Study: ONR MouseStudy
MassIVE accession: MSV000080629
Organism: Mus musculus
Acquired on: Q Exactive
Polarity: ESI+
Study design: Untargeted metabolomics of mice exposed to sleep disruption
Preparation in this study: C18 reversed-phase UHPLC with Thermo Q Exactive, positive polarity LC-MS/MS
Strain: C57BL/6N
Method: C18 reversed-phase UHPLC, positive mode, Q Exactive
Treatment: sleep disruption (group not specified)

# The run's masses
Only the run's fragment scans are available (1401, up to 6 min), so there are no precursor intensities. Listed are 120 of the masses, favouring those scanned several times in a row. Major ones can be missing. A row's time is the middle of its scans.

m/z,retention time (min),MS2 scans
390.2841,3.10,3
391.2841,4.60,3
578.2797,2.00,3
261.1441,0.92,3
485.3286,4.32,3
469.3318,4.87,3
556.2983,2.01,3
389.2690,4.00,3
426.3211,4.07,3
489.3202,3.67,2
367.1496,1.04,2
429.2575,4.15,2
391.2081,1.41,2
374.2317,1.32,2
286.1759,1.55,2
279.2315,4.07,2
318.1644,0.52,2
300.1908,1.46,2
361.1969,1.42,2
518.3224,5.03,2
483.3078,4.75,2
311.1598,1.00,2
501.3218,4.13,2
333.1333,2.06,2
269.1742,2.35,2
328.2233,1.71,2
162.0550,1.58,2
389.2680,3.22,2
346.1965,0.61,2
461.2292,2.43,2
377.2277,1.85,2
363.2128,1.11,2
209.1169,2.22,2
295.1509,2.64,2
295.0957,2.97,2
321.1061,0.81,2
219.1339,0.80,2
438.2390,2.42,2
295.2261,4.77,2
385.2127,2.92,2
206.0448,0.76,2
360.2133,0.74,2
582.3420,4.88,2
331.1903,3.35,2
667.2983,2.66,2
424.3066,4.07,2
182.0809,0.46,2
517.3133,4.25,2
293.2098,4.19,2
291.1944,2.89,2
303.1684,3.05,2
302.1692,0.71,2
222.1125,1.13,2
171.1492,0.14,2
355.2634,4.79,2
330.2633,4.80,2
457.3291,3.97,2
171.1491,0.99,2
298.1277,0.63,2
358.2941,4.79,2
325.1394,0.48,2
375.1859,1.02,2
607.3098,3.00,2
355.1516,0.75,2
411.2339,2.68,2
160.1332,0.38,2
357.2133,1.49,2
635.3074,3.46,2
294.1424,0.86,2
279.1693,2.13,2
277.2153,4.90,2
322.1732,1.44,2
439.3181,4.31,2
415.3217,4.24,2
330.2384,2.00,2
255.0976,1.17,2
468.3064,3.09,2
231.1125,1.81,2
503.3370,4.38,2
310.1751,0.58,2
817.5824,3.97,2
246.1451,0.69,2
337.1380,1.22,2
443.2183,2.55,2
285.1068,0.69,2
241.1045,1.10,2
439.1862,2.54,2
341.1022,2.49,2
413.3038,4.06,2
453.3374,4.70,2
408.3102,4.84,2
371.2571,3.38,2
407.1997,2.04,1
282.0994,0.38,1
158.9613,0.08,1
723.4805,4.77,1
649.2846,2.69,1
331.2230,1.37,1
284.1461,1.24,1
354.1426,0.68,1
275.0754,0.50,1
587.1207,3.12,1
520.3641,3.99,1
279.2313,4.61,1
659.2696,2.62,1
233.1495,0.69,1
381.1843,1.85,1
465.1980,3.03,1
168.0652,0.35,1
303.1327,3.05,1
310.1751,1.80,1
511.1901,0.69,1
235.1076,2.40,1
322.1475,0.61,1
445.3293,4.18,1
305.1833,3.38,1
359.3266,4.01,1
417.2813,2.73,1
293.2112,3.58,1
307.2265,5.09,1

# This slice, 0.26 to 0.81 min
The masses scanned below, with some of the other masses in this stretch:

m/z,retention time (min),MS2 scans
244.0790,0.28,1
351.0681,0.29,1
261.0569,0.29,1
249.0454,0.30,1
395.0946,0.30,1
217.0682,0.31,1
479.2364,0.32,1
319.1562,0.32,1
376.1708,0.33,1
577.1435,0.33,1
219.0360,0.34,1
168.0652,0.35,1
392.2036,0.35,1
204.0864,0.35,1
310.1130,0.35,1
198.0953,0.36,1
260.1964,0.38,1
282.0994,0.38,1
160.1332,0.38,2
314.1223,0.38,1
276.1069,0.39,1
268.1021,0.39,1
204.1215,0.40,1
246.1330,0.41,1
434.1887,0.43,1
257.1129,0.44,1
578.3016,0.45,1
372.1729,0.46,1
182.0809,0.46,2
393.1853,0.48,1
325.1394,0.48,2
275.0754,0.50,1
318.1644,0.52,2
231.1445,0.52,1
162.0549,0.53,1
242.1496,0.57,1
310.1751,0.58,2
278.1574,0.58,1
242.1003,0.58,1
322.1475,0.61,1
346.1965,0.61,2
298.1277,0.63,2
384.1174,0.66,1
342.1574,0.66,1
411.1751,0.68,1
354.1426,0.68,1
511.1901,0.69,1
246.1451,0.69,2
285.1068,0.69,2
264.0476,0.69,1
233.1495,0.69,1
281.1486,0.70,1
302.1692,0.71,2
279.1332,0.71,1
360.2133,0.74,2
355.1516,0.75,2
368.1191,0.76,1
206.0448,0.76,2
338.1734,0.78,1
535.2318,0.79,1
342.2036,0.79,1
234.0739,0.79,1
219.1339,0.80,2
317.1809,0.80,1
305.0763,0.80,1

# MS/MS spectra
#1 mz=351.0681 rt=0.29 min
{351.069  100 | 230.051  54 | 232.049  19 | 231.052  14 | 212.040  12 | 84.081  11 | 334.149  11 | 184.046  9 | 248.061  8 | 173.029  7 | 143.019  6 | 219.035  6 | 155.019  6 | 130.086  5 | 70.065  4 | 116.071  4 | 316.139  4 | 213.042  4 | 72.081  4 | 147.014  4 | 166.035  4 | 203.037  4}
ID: Small ions: 116.071 C5H10NO2+, 84.081 C5H10N+, 72.081 C4H10N+, 70.065 C4H8N+. Often a marker: 84.081 (lysine or pipecolate immonium); isomers are possible.

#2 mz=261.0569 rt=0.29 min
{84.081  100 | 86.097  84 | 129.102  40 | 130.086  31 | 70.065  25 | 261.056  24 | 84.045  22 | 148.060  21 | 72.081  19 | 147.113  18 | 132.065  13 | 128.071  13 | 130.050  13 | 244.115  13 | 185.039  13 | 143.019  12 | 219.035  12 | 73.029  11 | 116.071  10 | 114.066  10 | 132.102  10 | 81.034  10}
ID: Small ions: 73.029 C3H5O2+.

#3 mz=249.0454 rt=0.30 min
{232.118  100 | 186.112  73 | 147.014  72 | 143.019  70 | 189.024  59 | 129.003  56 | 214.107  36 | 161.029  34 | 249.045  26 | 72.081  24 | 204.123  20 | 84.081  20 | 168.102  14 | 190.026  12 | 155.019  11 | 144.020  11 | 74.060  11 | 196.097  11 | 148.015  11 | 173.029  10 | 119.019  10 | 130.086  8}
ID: Precursor loses C2H4O2 to 189.024.

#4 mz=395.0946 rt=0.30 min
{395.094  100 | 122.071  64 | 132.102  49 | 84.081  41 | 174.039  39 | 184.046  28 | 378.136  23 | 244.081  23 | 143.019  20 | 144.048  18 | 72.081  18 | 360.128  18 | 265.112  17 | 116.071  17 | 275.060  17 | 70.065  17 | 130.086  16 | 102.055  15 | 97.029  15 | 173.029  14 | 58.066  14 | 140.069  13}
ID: Small ions: 130.086 C6H12NO2+, 116.071 C5H10NO2+, 102.055 C4H8NO2+, 97.029 C5H5O2+, 84.081 C5H10N+, 72.081 C4H10N+, 70.065 C4H8N+, 58.066 C3H8N+. Often a marker: 84.081 (lysine or pipecolate immonium), 70.065 (proline immonium); isomers are possible.

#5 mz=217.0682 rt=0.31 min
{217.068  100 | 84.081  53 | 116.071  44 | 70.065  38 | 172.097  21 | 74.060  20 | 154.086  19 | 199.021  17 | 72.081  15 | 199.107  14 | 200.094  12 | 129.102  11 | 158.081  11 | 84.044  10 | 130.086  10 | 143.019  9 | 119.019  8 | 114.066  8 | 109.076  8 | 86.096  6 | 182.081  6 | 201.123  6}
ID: Small ions: 109.076 C6H9N2+, 84.044 C4H6NO+, 74.060 C3H8NO+, 70.065 C4H8N+. Often a marker: 84.044 (glutamate or glutamine fragment), 70.065 (proline immonium); isomers are possible.

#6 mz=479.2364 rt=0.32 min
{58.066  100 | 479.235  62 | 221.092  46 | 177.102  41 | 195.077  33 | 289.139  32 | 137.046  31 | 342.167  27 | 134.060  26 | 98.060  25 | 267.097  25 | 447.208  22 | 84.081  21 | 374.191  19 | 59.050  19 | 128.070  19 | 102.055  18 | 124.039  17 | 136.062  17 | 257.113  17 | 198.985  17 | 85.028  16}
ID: Small ions: 102.055 C4H8NO2+, 85.028 C4H5O2+, 84.081 C5H10N+, 59.050 C3H7O+, 58.066 C3H8N+. Often a marker: 84.081 (lysine or pipecolate immonium); isomers are possible.

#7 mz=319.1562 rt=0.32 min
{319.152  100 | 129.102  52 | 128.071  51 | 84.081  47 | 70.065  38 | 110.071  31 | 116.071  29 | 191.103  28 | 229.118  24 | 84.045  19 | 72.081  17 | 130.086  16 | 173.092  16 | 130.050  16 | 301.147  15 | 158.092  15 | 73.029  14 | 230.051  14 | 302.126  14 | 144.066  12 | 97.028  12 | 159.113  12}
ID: Precursor loses H2O to 301.147. Small ions: 158.092 C6H12N3O2+, 116.071 C5H10NO2+, 84.081 C5H10N+, 84.045 C4H6NO+, 73.029 C3H5O2+, 72.081 C4H10N+, 70.065 C4H8N+. Often a marker: 84.081 (lysine or pipecolate immonium), 84.045 (glutamate or glutamine fragment), 70.065 (proline immonium); isomers are possible.

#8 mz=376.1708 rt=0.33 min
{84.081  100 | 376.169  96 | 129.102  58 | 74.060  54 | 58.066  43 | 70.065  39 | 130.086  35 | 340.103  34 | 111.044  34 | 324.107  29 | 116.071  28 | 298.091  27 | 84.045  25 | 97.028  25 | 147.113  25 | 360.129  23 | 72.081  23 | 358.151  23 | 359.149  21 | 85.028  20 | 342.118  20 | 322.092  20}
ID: Tentatively Leu-Asp-Glu, CC(C)CC(N)C(=O)NC(CC(=O)O)C(=O)NC(CCC(=O)O)C(=O)O or a related isomer (C15H25N3O8, [M+H]+). This scan alone may not settle the call. Confidence 0.51.
Peaks: 376.169 precursor | 298.091 C13H16NO7+ | 147.113 C6H15N2O2+ | 130.086 C6H12NO2+ | 129.102 C6H13N2O+ | 116.071 C5H10NO2+ | 111.044 C6H7O2+ | 97.028 C5H5O2+ | 85.028 C4H5O2+ | 84.081 C5H10N+ | 84.045 C4H6NO+ | 74.060 C3H8NO+ | 72.081 C4H10N+ | 70.065 C4H8N+ | 58.066 C3H8N+
Candidates for C15H25N3O8 [M+H]+, with the chance of each: Leu-Asp-Glu, CC(C)CC(N)C(=O)NC(CC(=O)O)C(=O)NC(CCC(=O)O)C(=O)O (0.07) | Leu-Glu-Asp, CC(C)CC(N)C(=O)NC(CCC(=O)O)C(=O)NC(CC(=O)O)C(=O)O (0.06) | other (0.87)

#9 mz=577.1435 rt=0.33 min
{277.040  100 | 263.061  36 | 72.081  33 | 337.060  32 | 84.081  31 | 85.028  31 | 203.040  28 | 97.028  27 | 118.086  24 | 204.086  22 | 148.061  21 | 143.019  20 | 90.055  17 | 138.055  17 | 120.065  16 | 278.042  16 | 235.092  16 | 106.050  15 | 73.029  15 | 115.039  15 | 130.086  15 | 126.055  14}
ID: Small ions: 130.086 C6H12NO2+, 120.065 C4H10NO3+, 118.086 C5H12NO2+, 115.039 C5H7O3+, 106.050 C3H8NO3+, 90.055 C3H8NO2+, 85.028 C4H5O2+, 84.081 C5H10N+, 73.029 C3H5O2+, 72.081 C4H10N+. Often a marker: 84.081 (lysine or pipecolate immonium); isomers are possible.

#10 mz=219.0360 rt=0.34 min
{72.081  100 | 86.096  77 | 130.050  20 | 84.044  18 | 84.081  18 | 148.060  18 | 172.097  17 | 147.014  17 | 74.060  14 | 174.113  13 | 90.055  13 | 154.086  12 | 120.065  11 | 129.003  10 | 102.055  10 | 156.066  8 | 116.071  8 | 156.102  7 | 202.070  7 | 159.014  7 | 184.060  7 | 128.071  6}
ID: Small ions: 84.044 C4H6NO+. Often a marker: 84.044 (glutamate or glutamine fragment); isomers are possible.

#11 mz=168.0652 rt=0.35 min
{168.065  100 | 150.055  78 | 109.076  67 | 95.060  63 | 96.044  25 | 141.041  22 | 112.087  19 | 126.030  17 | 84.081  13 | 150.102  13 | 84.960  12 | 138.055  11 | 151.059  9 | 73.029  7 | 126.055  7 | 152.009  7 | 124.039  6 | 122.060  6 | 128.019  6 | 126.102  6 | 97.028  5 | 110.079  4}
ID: The ion is C8H10NO3+. Possibly formed in the source.

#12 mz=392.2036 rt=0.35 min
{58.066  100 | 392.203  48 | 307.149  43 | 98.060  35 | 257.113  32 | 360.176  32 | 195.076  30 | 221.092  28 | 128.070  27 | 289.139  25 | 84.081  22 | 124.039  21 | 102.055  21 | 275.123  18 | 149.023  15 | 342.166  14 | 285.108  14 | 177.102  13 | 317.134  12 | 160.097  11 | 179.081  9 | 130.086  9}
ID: Precursor loses CH4O to 360.176. Small ions: 102.055 C4H8NO2+, 84.081 C5H10N+, 58.066 C3H8N+. Often a marker: 84.081 (lysine or pipecolate immonium); isomers are possible. Candidate ion formulas, none certain: C16H30N3O8+, score 0.36.

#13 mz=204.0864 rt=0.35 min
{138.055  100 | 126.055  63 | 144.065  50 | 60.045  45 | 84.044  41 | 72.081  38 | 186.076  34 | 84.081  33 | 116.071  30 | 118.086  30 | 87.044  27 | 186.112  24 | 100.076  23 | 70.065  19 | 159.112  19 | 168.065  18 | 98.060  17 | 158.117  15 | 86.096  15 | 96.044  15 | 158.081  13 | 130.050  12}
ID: [M+H-H2O]+ of C8H15NO6; probably N-acetylglucosamine, CC(=O)NC1C(O)OC(CO)C(O)C1O or a near isomer. Confidence 0.74. Likely class: Organooxygen compounds.
Peaks: 186.076 C8H12NO4+ (loss of H2O) | 168.065 C8H10NO3+ (loss of 2 H2O) | 158.081 C7H12NO3+ (loss of CH2O2) | 144.065 C6H10NO3+ (loss of C2H4O2) | 138.055 C7H8NO2+ | 130.050 C5H8NO3+ (loss of C3H6O2) | 126.055 C6H8NO2+ (loss of C2H6O3) | 118.086 C5H12NO2+ (loss of C3H2O3) | 116.071 C5H10NO2+ (loss of C3H4O3) | 100.076 C5H10NO+ | 98.060 C5H8NO+ | 96.044 C5H6NO+ | 87.044 C4H7O2+ | 86.096 C5H12N+ | 84.081 C5H10N+ | 84.044 C4H6NO+ | 72.081 C4H10N+ | 70.065 C4H8N+ | 60.045 C2H6NO+
Candidates for C8H15NO6 [M+H-H2O]+, with the chance of each: N-acetylglucosamine, CC(=O)NC1C(O)OC(CO)C(O)C1O (0.43) | N-Acetyl-D-Mannosamine, CC(=O)NC(C=O)C(O)C(O)C(O)CO (0.05) | CC(=O)NC1C(O)C(O)OC(CO)C1O (0.04) | other (0.48)

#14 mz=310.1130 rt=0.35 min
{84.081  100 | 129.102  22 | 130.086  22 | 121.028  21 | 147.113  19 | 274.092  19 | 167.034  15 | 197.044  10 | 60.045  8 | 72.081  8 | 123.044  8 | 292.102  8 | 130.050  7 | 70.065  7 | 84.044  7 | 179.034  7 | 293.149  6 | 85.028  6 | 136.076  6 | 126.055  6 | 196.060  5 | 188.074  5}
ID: Tentatively N-acetylneuraminate, CC(=O)NC1C(O)CC(O)(C(=O)O)OC1C(O)C(O)CO or a related isomer (C11H19NO9, [M+H]+). Confidence 0.68.
Peaks: 292.102 C11H18NO8+ (loss of H2O) | 274.092 C11H16NO7+ (loss of 2 H2O) | 197.044 C9H9O5+ | 196.060 C9H10NO4+ | 179.034 C9H7O4+ | 167.034 C8H7O4+ | 136.076 C8H10NO+ | 130.086 C6H12NO2+ | 130.050 C5H8NO3+ | 126.055 C6H8NO2+ | 123.044 C7H7O2+ | 121.028 C7H5O2+ | 85.028 C4H5O2+ | 84.081 C5H10N+ | 84.044 C4H6NO+ | 72.081 C4H10N+ | 70.065 C4H8N+ | 60.045 C2H6NO+
Candidates for C11H19NO9 [M+H]+, with the chance of each: N-acetylneuraminate, CC(=O)NC1C(O)CC(O)(C(=O)O)OC1C(O)C(O)CO (0.18) | Aceneuramic acid, CC(=O)NC(C(O)CC(=O)C(=O)O)C(O)C(O)C(O)CO (0.16) | CC(=O)NC1C(C(=O)O)OC(C(O)C(O)CO)C(O)C1O (0.06) | CC(=O)NC(C(O)C(O)CO)C1OC(O)(C(=O)O)CC1O (0.04) | CC(=O)NC1C(O)CC2(OC1C(O)C(O)CO)OC2(O)O (0.04) | other (0.52)

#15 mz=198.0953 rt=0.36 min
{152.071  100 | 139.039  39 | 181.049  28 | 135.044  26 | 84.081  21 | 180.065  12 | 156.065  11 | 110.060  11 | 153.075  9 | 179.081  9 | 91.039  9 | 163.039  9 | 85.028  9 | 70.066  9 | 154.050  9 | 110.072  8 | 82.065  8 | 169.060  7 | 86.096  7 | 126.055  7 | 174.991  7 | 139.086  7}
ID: Small ions: 110.060 C6H8NO+, 91.039 C3H7O3+, 86.096 C5H12N+, 84.081 C5H10N+, 82.065 C5H8N+. Often a marker: 84.081 (lysine or pipecolate immonium); isomers are possible.

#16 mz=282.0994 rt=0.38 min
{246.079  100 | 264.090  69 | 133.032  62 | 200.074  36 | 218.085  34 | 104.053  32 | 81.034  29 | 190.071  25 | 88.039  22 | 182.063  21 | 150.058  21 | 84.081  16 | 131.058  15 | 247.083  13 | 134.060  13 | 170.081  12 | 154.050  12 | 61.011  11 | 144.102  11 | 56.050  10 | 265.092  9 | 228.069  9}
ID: Likely formula C10H19NO6S ([M+H]+, ion C10H20NO6S+). Confidence 0.86.
Peaks: 264.090 C10H18NO5S+ (loss of H2O) | 246.079 C10H16NO4S+ (loss of 2 H2O) | 228.069 C10H14NO3S+ (loss of 3 H2O) | 218.085 C9H16NO3S+ (loss of CH2O2 + H2O) | 200.074 C9H14NO2S+ | 190.071 C7H12NO5+ (loss of C3H8OS) | 182.063 C9H12NOS+ | 170.081 C8H12NO3+ | 154.050 C7H8NO3+ | 150.058 C5H12NO2S+ | 144.102 C7H14NO2+ | 134.060 C8H8NO+ | 133.032 C5H9O2S+ | 104.053 C4H10NS+ | 88.039 C3H6NO2+ | 84.081 C5H10N+ | 81.034 C5H5O+ | 61.011 C2H5S+ | 56.050 C3H6N+
Candidates for C10H19NO6S [M+H]+, with the chance of each: CSCCC(NCC(=O)C(O)C(O)CO)C(=O)O (0.12) | other (0.88)

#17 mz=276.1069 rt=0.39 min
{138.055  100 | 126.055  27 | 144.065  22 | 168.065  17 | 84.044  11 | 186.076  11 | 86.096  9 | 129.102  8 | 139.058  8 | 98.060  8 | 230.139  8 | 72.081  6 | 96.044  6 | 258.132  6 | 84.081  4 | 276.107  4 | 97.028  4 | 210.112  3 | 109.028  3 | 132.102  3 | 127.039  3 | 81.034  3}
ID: Likely N-Acetylmuramic Acid, CC(=O)NC1C(O)OC(CO)C(O)C1OC(C)C(=O)O (C11H19NO8, [M+H-H2O]+). Confidence 0.74. Likely class: Organooxygen compounds.
Peaks: 276.107 precursor | 186.076 C8H12NO4+ (loss of C3H6O3) | 168.065 C8H10NO3+ | 144.065 C6H10NO3+ | 138.055 C7H8NO2+ | 126.055 C6H8NO2+ | 98.060 C5H8NO+ | 96.044 C5H6NO+ | 86.096 C5H12N+ | 84.081 C5H10N+ | 84.044 C4H6NO+ | 72.081 C4H10N+
Candidates, with the chance of each: N-Acetylmuramic Acid, CC(=O)NC1C(O)OC(CO)C(O)C1OC(C)C(=O)O as [M+H-H2O]+ (0.74) | CC(O)=NC1C2OCC(O2)C(O)C1OC(C)C(=O)O as [M+H]+ (0.13) | other (0.13)

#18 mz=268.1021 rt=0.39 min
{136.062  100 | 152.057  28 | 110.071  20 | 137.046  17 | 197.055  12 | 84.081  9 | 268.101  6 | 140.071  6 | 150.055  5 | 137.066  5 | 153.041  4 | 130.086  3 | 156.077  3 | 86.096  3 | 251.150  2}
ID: Likely formula C10H13N5O4 ([M+H]+, ion C10H14N5O4+). This scan alone may not settle the call. Confidence 0.81.
Peaks: 268.101 precursor | 197.055 C8H9N2O4+ (loss of C2H5N3) | 153.041 C5H5N4O2+ | 152.057 C5H6N5O+ | 150.055 C8H8NO2+ | 140.071 C7H10NO2+ | 137.046 C5H5N4O+ | 136.062 C5H6N5+ | 110.071 C5H8N3+ | 84.081 C5H10N+
Candidates for C10H13N5O4 [M+H]+, with the chance of each: 2'-Deoxyguanosine, N=c1nc(O)c2ncn(C3CC(O)C(CO)O3)c2[nH]1 (0.16) | Nc1nc(=O)c2ncn(C3OC(CO)CC3O)c2[nH]1 (0.07) | O=c1[nH]c(NC2CC(O)C(CO)O2)nc2nc[nH]c12 (0.05) | Oxetanocin G, N=c1nc(O)c2ncn(C3OC(CO)C3CO)c2[nH]1 (0.03) | other (0.69)

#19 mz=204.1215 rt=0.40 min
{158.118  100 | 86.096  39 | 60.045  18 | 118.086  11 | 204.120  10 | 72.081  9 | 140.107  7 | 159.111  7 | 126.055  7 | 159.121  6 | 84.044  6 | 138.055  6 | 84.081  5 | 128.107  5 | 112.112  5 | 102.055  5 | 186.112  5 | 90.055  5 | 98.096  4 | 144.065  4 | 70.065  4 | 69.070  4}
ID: The ion is C9H18NO4+. Confidence 0.94. Likely class: Carboxylic acids and derivatives. This scan alone may not settle the call.
Peaks: 186.112 C9H16NO3+ (loss of H2O) | 158.118 C8H16NO2+ (loss of CH2O2) | 140.107 C8H14NO+ (loss of CH2O2 + H2O) | 138.055 C7H8NO2+ | 128.107 C7H14NO+ (loss of C2H4O3) | 126.055 C6H8NO2+ | 118.086 C5H12NO2+ (loss of C4H6O2) | 112.112 C7H14N+ (loss of C2H4O4) | 102.055 C4H8NO2+ | 98.096 C6H12N+ | 90.055 C3H8NO2+ | 86.096 C5H12N+ | 84.081 C5H10N+ | 84.044 C4H6NO+ | 72.081 C4H10N+ | 60.045 C2H6NO+

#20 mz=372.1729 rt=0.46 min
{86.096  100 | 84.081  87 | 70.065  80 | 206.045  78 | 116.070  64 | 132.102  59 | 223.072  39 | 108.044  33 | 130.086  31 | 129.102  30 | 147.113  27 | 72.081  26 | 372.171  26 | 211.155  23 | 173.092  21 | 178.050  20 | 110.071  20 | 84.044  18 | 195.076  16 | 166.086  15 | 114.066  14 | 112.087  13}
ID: Small ions: 147.113 C6H15N2O2+, 116.070 C5H10NO2+, 86.096 C5H12N+, 84.081 C5H10N+, 84.044 C4H6NO+, 72.081 C4H10N+, 70.065 C4H8N+. Often a marker: 86.096 (leucine or isoleucine immonium), 84.081 (lysine or pipecolate immonium), 84.044 (glutamate or glutamine fragment); isomers are possible.

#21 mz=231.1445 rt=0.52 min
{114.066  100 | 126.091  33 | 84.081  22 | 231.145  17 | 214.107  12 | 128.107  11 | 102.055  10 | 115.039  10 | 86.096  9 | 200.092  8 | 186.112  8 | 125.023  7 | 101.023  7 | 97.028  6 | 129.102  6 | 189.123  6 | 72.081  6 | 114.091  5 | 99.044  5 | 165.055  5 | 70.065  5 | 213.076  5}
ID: Likely formula C9H18N4O3 ([M+H]+, ion C9H19N4O3+). Confidence 0.95. Likely class: Carboxylic acids and derivatives.
Peaks: 231.145 precursor | 189.123 C8H17N2O3+ (loss of CH2N2) | 129.102 C6H13N2O+ | 128.107 C7H14NO+ | 126.091 C7H12NO+ | 125.023 C6H5O3+ | 115.039 C5H7O3+ | 114.091 C6H12NO+ | 114.066 C4H8N3O+ | 102.055 C4H8NO2+ | 101.023 C4H5O3+ | 99.044 C5H7O2+ | 97.028 C5H5O2+ | 86.096 C5H12N+ | 84.081 C5H10N+ | 72.081 C4H10N+ | 70.065 C4H8N+

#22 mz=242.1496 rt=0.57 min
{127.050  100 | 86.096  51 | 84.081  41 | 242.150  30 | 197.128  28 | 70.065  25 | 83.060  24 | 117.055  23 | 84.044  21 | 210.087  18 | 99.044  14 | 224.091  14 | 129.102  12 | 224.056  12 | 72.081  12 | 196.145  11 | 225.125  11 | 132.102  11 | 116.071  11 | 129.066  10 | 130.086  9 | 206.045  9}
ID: The ion is C11H20N3O3+. Confidence 0.92. Likely class: Carboxylic acids and derivatives.
Peaks: 242.150 precursor | 197.128 C10H17N2O2+ (loss of CH3NO) | 196.145 C10H18N3O+ (loss of CH2O2) | 132.102 C6H14NO2+ | 130.086 C6H12NO2+ | 129.102 C6H13N2O+ | 129.066 C5H9N2O2+ | 127.050 C5H7N2O2+ | 117.055 C5H9O3+ | 116.071 C5H10NO2+ | 99.044 C5H7O2+ | 86.096 C5H12N+ | 84.081 C5H10N+ | 84.044 C4H6NO+ | 83.060 C4H7N2+ | 72.081 C4H10N+ | 70.065 C4H8N+

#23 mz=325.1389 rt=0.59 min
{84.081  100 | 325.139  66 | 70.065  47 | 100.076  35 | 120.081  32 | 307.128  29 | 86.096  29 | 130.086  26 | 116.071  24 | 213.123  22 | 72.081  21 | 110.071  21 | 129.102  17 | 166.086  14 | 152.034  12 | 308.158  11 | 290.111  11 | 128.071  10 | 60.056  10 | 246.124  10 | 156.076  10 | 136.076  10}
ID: Likely formula C15H20N2O6 ([M+H]+, ion C15H21N2O6+). Confidence 0.85.
Peaks: 325.139 precursor | 307.128 C15H19N2O5+ (loss of H2O) | 213.123 C10H17N2O3+ | 166.086 C9H12NO2+ | 152.034 C7H6NO3+ | 136.076 C8H10NO+ | 130.086 C6H12NO2+ | 129.102 C6H13N2O+ | 128.071 C6H10NO2+ | 120.081 C8H10N+ | 116.071 C5H10NO2+ | 100.076 C5H10NO+ | 86.096 C5H12N+ | 84.081 C5H10N+ | 72.081 C4H10N+ | 70.065 C4H8N+

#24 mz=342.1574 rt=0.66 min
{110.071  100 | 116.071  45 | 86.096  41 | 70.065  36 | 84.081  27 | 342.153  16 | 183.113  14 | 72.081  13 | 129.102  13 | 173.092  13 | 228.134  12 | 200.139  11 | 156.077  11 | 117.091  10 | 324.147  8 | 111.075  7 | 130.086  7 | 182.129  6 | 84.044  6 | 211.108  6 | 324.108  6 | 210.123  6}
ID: The ion is C17H20N5O3+. Confidence 1.00. Likely class: Carboxylic acids and derivatives.
Peaks: 342.153 precursor | 324.147 C17H18N5O2+ (loss of H2O) | 211.108 C10H15N2O3+ | 210.123 C10H16N3O2+ | 183.113 C9H15N2O2+ | 182.129 C9H16N3O+ | 173.092 C7H13N2O3+ | 156.077 C6H10N3O2+ | 130.086 C6H12NO2+ | 129.102 C6H13N2O+ | 117.091 C6H13O2+ | 116.071 C5H10NO2+ | 110.071 C5H8N3+ | 86.096 C5H12N+ | 84.081 C5H10N+ | 84.044 C4H6NO+ | 72.081 C4H10N+ | 70.065 C4H8N+

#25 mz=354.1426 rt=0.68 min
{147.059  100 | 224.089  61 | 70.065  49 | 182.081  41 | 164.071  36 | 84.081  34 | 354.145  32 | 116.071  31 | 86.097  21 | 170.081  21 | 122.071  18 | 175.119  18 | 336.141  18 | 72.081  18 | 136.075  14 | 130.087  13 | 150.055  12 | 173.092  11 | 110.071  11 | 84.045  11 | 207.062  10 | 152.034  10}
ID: Small ions: 130.087 C6H12NO2+, 116.071 C5H10NO2+, 110.071 C5H8N3+, 86.097 C5H12N+, 84.081 C5H10N+, 84.045 C4H6NO+, 72.081 C4H10N+, 70.065 C4H8N+. Often a marker: 86.097 (leucine or isoleucine immonium), 84.081 (lysine or pipecolate immonium), 70.065 (proline immonium); isomers are possible.

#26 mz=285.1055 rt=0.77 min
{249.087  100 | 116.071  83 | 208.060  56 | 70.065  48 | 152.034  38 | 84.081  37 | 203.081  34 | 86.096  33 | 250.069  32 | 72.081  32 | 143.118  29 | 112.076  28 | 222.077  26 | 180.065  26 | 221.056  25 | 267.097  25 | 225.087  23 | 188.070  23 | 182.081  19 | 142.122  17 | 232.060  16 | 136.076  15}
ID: Precursor loses H2O + NH3 to 250.069. Small ions: 116.071 C5H10NO2+, 86.096 C5H12N+, 84.081 C5H10N+, 72.081 C4H10N+, 70.065 C4H8N+. Often a marker: 86.096 (leucine or isoleucine immonium), 84.081 (lysine or pipecolate immonium), 70.065 (proline immonium); isomers are possible.

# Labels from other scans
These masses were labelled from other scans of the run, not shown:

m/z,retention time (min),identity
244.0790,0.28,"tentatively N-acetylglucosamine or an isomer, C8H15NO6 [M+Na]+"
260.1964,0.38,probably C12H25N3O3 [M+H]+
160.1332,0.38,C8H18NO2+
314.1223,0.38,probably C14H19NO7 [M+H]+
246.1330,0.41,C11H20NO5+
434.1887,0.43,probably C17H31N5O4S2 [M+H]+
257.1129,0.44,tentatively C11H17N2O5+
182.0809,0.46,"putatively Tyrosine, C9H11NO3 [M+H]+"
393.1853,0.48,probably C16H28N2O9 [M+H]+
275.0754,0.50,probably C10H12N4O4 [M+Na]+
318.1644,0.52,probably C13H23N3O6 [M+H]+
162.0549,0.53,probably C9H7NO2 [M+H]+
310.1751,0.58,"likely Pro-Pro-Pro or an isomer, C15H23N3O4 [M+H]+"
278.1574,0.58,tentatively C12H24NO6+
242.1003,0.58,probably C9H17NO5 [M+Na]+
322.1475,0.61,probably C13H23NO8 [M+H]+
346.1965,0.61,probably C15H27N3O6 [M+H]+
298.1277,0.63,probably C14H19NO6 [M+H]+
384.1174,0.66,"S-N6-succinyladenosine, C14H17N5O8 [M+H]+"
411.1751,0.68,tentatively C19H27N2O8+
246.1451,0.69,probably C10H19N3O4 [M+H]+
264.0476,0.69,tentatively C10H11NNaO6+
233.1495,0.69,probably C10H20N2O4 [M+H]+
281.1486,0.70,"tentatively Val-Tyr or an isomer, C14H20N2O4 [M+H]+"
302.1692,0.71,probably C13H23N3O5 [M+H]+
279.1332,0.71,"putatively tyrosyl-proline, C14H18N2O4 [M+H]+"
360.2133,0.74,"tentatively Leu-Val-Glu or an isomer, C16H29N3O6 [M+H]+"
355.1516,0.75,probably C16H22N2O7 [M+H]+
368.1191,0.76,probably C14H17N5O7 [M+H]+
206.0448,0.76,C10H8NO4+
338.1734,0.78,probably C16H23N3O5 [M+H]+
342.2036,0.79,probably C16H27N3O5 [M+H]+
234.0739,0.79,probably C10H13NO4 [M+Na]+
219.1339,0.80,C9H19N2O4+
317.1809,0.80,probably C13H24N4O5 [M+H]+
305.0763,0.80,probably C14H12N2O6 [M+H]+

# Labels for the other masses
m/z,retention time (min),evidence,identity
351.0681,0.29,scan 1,unlabelled
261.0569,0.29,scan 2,unlabelled
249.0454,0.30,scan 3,unlabelled
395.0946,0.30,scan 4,unlabelled
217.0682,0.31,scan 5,unlabelled
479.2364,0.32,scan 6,unlabelled
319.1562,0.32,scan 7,unlabelled
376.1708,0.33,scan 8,"tentatively Leu-Asp-Glu or an isomer, C15H25N3O8 [M+H]+"
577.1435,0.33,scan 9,unlabelled
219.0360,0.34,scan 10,unlabelled
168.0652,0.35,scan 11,probably C8H10NO3+
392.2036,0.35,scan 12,unlabelled
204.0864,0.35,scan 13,"likely N-acetylglucosamine or an isomer, C8H15NO6 [M+H-H2O]+"
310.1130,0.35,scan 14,"tentatively N-acetylneuraminate or an isomer, C11H19NO9 [M+H]+"
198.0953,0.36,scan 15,unlabelled
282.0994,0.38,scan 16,probably C10H19NO6S [M+H]+
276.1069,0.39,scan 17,"likely N-Acetylmuramic Acid, C11H19NO8 [M+H-H2O]+"
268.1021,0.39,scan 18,probably C10H13N5O4 [M+H]+
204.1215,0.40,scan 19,probably C9H18NO4+
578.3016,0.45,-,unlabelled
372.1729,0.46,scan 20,unlabelled
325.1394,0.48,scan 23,probably C15H20N2O6 [M+H]+
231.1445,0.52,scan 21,probably C9H18N4O3 [M+H]+
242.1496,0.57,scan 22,C11H20N3O3+
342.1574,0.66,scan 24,C17H20N5O3+
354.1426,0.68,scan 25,unlabelled
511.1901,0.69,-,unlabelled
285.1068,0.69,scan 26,unlabelled
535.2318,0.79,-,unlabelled